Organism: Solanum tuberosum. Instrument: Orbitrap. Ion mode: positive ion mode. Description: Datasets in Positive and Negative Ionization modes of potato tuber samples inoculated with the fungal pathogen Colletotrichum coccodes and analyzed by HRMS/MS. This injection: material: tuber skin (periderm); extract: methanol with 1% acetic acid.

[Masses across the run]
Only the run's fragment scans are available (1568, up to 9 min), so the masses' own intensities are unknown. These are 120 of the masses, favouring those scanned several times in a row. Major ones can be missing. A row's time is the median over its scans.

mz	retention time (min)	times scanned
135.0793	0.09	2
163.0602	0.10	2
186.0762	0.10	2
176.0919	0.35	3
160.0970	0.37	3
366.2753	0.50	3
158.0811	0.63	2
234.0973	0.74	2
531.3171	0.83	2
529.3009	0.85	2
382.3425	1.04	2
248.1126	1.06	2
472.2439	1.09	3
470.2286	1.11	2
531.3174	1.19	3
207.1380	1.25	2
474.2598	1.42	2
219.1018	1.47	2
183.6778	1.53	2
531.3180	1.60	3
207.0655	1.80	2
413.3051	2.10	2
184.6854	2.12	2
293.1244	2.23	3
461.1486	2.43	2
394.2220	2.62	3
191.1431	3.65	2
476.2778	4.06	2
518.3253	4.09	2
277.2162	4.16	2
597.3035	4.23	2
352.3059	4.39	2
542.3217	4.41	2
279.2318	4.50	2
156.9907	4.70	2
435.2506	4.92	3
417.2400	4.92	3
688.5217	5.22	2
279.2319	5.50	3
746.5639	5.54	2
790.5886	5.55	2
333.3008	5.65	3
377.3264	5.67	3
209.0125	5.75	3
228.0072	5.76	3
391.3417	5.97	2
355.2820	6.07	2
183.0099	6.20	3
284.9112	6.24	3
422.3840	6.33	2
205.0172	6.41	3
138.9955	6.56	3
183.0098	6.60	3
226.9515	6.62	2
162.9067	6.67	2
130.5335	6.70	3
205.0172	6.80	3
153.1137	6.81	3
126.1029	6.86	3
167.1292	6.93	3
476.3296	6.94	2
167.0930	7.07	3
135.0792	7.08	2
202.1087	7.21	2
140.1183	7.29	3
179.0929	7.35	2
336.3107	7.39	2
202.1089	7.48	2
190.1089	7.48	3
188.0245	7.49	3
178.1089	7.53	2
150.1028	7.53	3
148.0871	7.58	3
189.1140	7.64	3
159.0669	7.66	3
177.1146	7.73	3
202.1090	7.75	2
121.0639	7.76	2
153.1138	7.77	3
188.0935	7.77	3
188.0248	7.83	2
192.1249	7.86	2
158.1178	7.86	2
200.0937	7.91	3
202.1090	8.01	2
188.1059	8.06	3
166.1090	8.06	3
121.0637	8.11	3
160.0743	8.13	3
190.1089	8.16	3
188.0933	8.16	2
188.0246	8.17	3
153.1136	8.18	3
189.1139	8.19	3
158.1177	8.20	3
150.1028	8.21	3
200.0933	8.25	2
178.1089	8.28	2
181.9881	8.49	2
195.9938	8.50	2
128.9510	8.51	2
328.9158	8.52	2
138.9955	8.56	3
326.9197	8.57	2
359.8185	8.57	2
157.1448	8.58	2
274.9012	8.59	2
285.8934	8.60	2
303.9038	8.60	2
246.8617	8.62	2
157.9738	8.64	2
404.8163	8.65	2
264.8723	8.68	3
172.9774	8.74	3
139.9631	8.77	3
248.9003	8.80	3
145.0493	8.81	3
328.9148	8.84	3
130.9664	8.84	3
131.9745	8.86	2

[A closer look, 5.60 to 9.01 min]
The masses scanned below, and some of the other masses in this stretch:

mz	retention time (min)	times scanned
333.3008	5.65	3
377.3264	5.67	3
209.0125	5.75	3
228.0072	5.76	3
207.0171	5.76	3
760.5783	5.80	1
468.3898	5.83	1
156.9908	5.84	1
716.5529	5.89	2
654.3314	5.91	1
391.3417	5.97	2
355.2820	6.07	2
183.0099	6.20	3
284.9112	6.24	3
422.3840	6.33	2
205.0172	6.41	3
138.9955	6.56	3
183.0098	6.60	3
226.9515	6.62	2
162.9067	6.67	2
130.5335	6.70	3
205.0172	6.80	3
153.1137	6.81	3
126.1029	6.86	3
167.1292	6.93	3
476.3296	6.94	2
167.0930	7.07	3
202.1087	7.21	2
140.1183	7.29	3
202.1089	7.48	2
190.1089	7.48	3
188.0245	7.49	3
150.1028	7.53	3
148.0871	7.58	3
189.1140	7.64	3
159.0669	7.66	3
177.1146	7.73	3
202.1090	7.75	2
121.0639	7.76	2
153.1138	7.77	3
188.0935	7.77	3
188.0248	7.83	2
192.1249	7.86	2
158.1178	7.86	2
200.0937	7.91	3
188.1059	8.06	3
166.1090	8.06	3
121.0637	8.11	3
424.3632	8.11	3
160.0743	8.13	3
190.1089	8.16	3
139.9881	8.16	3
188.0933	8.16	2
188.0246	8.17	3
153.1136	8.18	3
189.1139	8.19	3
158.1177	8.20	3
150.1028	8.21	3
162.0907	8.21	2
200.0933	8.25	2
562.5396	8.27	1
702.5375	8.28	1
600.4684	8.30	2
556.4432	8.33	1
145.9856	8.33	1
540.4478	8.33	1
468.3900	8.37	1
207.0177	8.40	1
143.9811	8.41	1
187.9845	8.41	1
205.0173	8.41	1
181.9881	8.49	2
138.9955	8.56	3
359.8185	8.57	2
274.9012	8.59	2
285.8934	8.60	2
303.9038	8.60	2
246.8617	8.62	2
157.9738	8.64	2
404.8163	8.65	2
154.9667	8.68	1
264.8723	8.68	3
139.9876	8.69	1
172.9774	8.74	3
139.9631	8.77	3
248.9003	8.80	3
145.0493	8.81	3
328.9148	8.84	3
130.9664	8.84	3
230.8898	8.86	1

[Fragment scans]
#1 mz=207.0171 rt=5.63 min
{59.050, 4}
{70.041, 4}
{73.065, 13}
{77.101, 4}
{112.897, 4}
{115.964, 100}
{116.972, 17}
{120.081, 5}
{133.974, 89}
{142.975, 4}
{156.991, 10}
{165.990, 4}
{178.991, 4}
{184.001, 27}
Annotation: Reads as inorganic or metal-containing ion.

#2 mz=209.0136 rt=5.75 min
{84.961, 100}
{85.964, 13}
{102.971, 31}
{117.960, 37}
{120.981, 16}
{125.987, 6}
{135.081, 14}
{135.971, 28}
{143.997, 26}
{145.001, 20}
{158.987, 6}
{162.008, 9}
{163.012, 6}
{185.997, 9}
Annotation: Reads as inorganic or metal-containing ion.

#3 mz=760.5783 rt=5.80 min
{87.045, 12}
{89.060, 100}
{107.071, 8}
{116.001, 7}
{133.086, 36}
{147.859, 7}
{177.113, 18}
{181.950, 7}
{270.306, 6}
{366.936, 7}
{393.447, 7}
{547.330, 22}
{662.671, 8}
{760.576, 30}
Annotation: Ion C38H82NO13+, likely [M+NH4]+ of C38H78O13; structure open. Likely class: Organooxygen compounds.
Candidates for C38H78O13 [M+NH4]+, with the chance of each:
CCCCCCCCCCCCCCOCCOCCOCCOCCOCCOCCOCCOCCOCCOCCOCCOCCO: 0.36
CCCCCCCCCCCCC(C)OCCOCCOCCOCCOCCOCCOCCOCCOCCOCCOCCOCCO (in silico): 0.03
none of these: 0.61
Assigned peaks:
87.045 C4H7O2+
89.060 C4H9O2+
107.071 C4H11O3+
133.086 C6H13O3+
177.113 C8H17O4+
393.447 C28H57+
760.576 C38H82NO13+ precursor

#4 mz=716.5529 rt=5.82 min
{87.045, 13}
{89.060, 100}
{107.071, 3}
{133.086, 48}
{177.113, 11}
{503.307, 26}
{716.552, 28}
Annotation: Ion C36H78NO12+, likely [M+NH4]+ of C36H74O12; structure open. Likely class: Organooxygen compounds.
Candidates for C36H74O12 [M+NH4]+, with the chance of each:
CCCCCCCCCCCCCCOCCOCCOCCOCCOCCOCCOCCOCCOCCOCCOCCO: 0.46
none of these: 0.54
Assigned peaks:
87.045 C4H7O2+
89.060 C4H9O2+
133.086 C6H13O3+
177.113 C8H17O4+
503.307 C22H47O12+
716.552 C36H78NO12+ precursor

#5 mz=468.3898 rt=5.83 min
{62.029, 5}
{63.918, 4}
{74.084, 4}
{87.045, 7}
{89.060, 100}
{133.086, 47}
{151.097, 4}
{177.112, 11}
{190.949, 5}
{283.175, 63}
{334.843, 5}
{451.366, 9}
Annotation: Ion C24H54NO7+, likely [M+NH4]+ of C24H50O7; structure open. Likely class: Organooxygen compounds.
Candidates for C24H50O7 [M+NH4]+, with the chance of each:
Hexaethylene glycol monododecyl ether, CCCCCCCCCCCCOCCOCCOCCOCCOCCOCCO: 0.38
CCCCCCCCCCC(C)OCCOCCOCCOCCOCCOCCO (in silico): 0.05
none of these: 0.57
Assigned peaks:
87.045 C4H7O2+
151.097 C6H15O4+
283.175 C12H27O7+

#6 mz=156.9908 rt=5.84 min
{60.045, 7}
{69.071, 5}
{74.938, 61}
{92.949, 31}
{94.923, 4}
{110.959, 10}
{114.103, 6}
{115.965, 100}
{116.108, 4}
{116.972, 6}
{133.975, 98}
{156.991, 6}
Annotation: Reads as inorganic or metal-containing ion.

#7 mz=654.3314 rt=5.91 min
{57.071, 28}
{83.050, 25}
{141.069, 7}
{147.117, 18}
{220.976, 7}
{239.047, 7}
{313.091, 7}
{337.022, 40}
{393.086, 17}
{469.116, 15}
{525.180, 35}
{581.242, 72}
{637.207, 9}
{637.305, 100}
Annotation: Tentatively CC(C)(C)c1ccc(OP2(=O)OCC3(CO2)COP(=O)(Oc2ccc(C(C)(C)C)cc2C(C)(C)C)OC3)c(C(C)(C)C)c1 (C33H50O8P2, [M+NH4]+).
Candidates for C33H50O8P2 [M+NH4]+, with the chance of each:
CC(C)(C)c1ccc(OP2(=O)OCC3(CO2)COP(=O)(Oc2ccc(C(C)(C)C)cc2C(C)(C)C)OC3)c(C(C)(C)C)c1: 0.64
none of these: 0.36
Assigned peaks:
57.071 C4H9+
83.050 C5H7O+
141.069 C11H9+
147.117 C11H15+
239.047 C11H12O4P+
393.086 C15H23O8P2+
525.180 C25H35O8P2+
581.242 C29H43O8P2+
637.305 C33H51O8P2+

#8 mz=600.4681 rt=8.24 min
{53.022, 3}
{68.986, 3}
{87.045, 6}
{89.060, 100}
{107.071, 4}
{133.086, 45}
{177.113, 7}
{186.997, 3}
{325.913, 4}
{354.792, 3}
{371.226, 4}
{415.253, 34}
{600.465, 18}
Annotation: Likely Polidocanol, CCCCCCCCCCCCOCCOCCOCCOCCOCCOCCOCCOCCOCCO or a close isomer (C30H62O10, [M+NH4]+). Likely class: Organooxygen compounds.
Assigned peaks:
87.045 C4H7O2+
89.060 C4H9O2+
133.086 C6H13O3+
177.113 C8H17O4+
415.253 C18H39O10+
600.465 C30H66NO10+ precursor

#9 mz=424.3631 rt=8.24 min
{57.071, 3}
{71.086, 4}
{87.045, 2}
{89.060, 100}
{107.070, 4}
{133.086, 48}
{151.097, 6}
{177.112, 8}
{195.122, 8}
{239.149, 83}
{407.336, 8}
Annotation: Likely Laureth-5, CCCCCCCCCCCCOCCOCCOCCOCCOCCO or a close isomer (C22H46O6, [M+NH4]+). Likely class: Organooxygen compounds.
Candidates for C22H46O6 [M+NH4]+, with the chance of each:
Laureth-5, CCCCCCCCCCCCOCCOCCOCCOCCOCCO: 0.49
CCCCCCCCCCC(C)OCCOCCOCCOCCOCCO: 0.17
CCCCCCCCCC(CC)OCCOCCOCCOCCOCCO: 0.09
CCCCCCCC(CCCC)OCCOCCOCCOCCOCCO: 0.04
none of these: 0.21
Assigned peaks:
107.070 C4H11O3+
151.097 C6H15O4+
195.122 C8H19O5+
239.149 C10H23O6+

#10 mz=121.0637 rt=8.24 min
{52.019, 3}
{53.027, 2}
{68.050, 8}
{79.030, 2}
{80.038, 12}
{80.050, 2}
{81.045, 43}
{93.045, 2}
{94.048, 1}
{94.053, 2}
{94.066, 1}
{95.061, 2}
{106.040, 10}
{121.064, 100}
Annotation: Small ions: 106.040 C5H4N3+, 93.045 C5H5N2+, 81.045 C4H5N2+, 68.050 C4H6N+.

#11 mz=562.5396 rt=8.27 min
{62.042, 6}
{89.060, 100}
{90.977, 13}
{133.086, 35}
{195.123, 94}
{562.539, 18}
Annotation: Small ions: 133.086 C6H13O3+, 89.060 C4H9O2+.

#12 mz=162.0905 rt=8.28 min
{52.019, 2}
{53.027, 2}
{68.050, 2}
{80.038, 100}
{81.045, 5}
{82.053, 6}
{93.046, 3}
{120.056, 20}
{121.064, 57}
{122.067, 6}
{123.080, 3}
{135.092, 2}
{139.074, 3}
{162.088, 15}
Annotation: Small ions: 120.056 C6H6N3+.

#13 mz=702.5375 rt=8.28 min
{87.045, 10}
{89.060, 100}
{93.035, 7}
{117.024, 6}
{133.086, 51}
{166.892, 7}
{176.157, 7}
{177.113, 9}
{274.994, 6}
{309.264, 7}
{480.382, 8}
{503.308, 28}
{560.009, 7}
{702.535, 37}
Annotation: Best ion formula, uncertain: C35H76NO12+.
Candidates for C35H72O12 [M+NH4]+, with the chance of each:
CCCCCCCCCCCCCOCCOCCOCCOCCOCCOCCOCCOCCOCCOCCOCCO: 0.41
none of these: 0.59
Assigned peaks:
87.045 C4H7O2+
89.060 C4H9O2+
133.086 C6H13O3+
177.113 C8H17O4+
503.308 C22H47O12+
702.535 C35H76NO12+ precursor

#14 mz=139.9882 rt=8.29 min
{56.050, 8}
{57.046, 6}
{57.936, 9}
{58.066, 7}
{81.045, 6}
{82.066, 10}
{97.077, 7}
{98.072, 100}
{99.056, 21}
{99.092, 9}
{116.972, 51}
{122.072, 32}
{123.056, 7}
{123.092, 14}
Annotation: Unknown.

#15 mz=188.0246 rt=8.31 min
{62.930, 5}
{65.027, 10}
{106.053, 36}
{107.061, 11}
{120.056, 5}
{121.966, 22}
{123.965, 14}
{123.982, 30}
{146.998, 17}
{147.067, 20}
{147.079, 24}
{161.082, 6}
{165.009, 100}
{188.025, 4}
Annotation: Reads as inorganic or metal-containing ion. This scan alone may not settle the call.

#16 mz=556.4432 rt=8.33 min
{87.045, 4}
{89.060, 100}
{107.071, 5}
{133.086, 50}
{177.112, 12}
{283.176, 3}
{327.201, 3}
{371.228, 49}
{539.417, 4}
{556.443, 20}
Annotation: Likely Octaethylene glycol monododecyl ether, CCCCCCCCCCCCOCCOCCOCCOCCOCCOCCOCCOCCO or a close isomer (C28H58O9, [M+NH4]+). Likely class: Organooxygen compounds.
Assigned peaks:
87.045 C4H7O2+
89.060 C4H9O2+
107.071 C4H11O3+
133.086 C6H13O3+
177.112 C8H17O4+
371.228 C16H35O9+
556.443 C28H62NO9+ precursor

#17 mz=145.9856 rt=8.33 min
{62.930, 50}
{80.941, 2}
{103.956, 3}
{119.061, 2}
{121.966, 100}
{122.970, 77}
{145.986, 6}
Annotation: Reads as inorganic or metal-containing ion.

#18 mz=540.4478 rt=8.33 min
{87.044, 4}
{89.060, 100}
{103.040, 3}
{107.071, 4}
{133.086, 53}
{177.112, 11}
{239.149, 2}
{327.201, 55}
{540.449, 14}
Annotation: Tentatively CCCCCCCCCCCCCCOCCOCCOCCOCCOCCOCCOCCO or a related isomer (C28H58O8, [M+NH4]+). Likely class: Organooxygen compounds.
Assigned peaks:
107.071 C4H11O3+
327.201 C14H31O8+
540.449 C28H62NO8+ precursor

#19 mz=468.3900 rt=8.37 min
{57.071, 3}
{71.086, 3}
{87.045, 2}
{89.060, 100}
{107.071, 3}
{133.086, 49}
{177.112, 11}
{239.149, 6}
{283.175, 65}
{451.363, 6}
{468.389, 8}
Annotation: Ion C24H54NO7+, likely [M+NH4]+ of C24H50O7; structure open. Likely class: Organooxygen compounds.
Candidates for C24H50O7 [M+NH4]+, with the chance of each:
Hexaethylene glycol monododecyl ether, CCCCCCCCCCCCOCCOCCOCCOCCOCCOCCO: 0.38
CCCCCCCCCCC(C)OCCOCCOCCOCCOCCOCCO (in silico): 0.05
none of these: 0.57
Assigned peaks:
239.149 C10H23O6+
283.175 C12H27O7+
451.363 C24H51O7+
468.389 C24H54NO7+ precursor

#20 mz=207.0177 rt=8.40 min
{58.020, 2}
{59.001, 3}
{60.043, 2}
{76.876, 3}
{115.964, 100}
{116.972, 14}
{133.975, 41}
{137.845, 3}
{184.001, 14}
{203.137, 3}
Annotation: Reads as inorganic or metal-containing ion.

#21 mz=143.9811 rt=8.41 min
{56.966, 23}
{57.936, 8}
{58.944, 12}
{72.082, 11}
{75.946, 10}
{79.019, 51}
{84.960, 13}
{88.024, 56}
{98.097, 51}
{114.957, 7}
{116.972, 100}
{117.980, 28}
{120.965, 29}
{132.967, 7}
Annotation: No annotation.

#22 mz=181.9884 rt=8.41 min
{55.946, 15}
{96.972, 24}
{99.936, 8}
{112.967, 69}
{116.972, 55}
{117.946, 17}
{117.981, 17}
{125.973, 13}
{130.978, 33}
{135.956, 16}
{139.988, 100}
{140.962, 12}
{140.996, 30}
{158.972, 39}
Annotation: Reads as inorganic or metal-containing ion.

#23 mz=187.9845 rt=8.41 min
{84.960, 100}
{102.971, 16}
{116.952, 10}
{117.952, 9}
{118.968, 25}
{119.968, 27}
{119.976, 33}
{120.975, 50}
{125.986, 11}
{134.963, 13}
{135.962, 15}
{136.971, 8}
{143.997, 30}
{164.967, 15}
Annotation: Reads as inorganic or metal-containing ion.

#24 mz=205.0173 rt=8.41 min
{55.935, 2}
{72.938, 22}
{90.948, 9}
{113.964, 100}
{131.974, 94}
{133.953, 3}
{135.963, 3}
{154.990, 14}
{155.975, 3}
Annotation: Reads as inorganic or metal-containing ion.

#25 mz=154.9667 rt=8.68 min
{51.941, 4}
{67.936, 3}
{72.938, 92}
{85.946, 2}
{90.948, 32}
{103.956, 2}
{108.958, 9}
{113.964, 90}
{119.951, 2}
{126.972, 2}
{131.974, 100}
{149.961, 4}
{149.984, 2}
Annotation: Reads as inorganic or metal-containing ion.

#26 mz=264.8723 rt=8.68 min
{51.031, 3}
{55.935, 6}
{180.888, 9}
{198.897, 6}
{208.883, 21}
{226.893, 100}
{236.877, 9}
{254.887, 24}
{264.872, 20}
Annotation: Reads as inorganic or metal-containing ion.

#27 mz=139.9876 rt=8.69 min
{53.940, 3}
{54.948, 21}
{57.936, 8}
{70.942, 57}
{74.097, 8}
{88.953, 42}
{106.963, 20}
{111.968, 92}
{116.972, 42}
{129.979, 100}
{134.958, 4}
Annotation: Reads as inorganic or metal-containing ion.

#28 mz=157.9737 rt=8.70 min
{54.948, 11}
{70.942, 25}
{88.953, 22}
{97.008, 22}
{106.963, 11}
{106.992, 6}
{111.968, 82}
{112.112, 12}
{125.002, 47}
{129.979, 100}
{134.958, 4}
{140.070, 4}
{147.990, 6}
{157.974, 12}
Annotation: Neutral losses: CO to 129.979, CH2O2 to 111.968.

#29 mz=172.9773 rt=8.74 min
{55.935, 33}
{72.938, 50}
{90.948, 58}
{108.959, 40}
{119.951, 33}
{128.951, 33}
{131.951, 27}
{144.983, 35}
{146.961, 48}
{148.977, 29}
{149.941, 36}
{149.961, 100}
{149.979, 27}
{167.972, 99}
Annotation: Reads as inorganic or metal-containing ion.

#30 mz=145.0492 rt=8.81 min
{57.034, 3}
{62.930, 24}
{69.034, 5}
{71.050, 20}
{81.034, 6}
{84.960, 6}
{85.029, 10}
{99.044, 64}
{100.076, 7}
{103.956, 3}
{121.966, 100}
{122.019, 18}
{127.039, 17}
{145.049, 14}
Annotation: The ion is C6H9O4+. Some main peaks are unassigned, so the spectrum may be mixed.

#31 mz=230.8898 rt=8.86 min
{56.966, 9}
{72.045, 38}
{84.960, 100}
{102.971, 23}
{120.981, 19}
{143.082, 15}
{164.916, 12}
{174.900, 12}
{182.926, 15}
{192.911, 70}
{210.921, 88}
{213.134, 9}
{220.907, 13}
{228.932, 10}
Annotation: Reads as inorganic or metal-containing ion.

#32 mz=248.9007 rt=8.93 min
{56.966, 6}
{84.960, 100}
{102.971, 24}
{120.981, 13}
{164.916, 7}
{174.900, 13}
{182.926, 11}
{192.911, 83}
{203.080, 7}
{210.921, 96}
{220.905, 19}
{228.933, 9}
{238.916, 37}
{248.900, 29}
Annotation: Reads as inorganic or metal-containing ion.

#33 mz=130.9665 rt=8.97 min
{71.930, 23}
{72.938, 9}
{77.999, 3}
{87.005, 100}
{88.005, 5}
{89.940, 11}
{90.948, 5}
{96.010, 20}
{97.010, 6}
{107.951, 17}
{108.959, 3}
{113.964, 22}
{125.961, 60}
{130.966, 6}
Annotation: Likely iron adduct ion: FeC2H5NO2+.

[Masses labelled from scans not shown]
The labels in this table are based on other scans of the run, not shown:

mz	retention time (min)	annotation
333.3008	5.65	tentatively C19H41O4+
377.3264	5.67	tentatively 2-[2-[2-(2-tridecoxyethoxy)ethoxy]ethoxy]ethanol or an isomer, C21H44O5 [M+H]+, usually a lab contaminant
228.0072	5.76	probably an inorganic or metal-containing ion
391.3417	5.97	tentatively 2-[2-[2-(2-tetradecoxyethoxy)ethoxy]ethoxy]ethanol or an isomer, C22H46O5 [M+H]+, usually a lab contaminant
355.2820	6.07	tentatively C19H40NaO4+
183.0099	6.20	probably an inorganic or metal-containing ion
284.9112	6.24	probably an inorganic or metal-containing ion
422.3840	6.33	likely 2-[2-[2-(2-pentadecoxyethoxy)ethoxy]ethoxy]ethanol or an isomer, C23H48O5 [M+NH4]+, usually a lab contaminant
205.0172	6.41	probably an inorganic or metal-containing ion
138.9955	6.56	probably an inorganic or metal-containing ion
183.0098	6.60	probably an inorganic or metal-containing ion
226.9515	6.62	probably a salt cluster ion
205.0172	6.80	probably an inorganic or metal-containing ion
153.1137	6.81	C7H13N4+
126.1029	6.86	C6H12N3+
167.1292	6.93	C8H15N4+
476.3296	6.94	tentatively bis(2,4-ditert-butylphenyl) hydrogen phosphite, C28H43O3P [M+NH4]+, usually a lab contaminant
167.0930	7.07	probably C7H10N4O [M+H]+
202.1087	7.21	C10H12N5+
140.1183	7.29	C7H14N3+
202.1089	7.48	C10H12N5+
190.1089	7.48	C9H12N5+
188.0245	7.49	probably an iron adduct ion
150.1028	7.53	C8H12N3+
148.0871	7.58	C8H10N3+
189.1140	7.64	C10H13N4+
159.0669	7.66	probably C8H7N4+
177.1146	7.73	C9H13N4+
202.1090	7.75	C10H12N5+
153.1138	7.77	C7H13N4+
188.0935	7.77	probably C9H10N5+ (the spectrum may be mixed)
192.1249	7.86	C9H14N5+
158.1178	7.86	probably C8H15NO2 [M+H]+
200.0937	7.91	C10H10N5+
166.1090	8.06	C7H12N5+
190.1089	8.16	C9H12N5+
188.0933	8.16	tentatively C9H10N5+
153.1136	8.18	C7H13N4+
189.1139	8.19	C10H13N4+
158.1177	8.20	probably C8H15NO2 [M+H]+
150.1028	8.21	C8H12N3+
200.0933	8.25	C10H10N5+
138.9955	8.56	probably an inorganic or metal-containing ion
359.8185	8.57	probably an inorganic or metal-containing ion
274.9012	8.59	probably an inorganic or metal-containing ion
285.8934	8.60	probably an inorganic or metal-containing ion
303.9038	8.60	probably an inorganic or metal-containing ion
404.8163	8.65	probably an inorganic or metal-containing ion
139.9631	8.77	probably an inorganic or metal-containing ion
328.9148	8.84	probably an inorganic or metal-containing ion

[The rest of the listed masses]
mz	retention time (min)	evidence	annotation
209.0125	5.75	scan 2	probably an inorganic or metal-containing ion
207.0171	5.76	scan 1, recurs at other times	probably an inorganic or metal-containing ion (perhaps background, or a peak's tail)
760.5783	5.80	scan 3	probably C38H78O13 [M+NH4]+
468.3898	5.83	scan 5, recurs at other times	probably C24H50O7 [M+NH4]+ (perhaps background, or a peak's tail)
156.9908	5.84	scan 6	probably an inorganic or metal-containing ion
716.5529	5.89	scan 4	probably C36H74O12 [M+NH4]+
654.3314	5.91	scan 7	tentatively CC(C)(C)c1ccc(OP2(=O)OCC3(CO2)COP(=O)(Oc2ccc(C(C)(C)C)cc2C(C)(C)C)OC3)c(C(C)(C)C)c1, C33H50O8P2 [M+NH4]+, usually a lab contaminant
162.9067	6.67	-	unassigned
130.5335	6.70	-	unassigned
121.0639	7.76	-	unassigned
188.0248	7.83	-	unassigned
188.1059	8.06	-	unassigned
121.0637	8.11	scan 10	unassigned
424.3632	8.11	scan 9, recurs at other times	likely Laureth-5 or an isomer, C22H46O6 [M+NH4]+, usually a lab contaminant (perhaps background, or a peak's tail)
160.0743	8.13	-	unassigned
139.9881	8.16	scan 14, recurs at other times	unassigned (perhaps background, or a peak's tail)
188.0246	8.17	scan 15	probably an inorganic or metal-containing ion
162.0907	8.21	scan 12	unassigned
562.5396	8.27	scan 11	unassigned
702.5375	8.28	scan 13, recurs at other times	tentatively C35H76NO12+ (perhaps background, or a peak's tail)
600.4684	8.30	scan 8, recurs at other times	likely Polidocanol or an isomer, C30H62O10 [M+NH4]+, usually a lab contaminant (perhaps background, or a peak's tail)
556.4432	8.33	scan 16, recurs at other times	likely Octaethylene glycol monododecyl ether or an isomer, C28H58O9 [M+NH4]+, usually a lab contaminant (perhaps background, or a peak's tail)
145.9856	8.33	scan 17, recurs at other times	probably an inorganic or metal-containing ion (perhaps background, or a peak's tail)
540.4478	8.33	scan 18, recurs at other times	tentatively CCCCCCCCCCCCCCOCCOCCOCCOCCOCCOCCOCCO or an isomer, C28H58O8 [M+NH4]+, usually a lab contaminant (perhaps background, or a peak's tail)
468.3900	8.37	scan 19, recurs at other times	probably C24H50O7 [M+NH4]+ (perhaps background, or a peak's tail)
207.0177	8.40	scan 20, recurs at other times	probably an inorganic or metal-containing ion (perhaps background, or a peak's tail)
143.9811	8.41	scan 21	unassigned
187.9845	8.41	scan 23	probably an inorganic or metal-containing ion
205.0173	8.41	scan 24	probably an inorganic or metal-containing ion
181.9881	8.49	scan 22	probably an inorganic or metal-containing ion
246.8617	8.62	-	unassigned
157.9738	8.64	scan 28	unassigned
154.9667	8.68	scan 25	probably an inorganic or metal-containing ion
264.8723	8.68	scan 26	probably an inorganic or metal-containing ion
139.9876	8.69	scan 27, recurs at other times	probably an inorganic or metal-containing ion (perhaps background, or a peak's tail)
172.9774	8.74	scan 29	probably an inorganic or metal-containing ion
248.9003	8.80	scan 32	probably an inorganic or metal-containing ion
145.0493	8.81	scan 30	probably C6H9O4+ (the spectrum may be mixed)
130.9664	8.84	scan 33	probably an iron adduct ion
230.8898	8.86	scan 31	probably an inorganic or metal-containing ion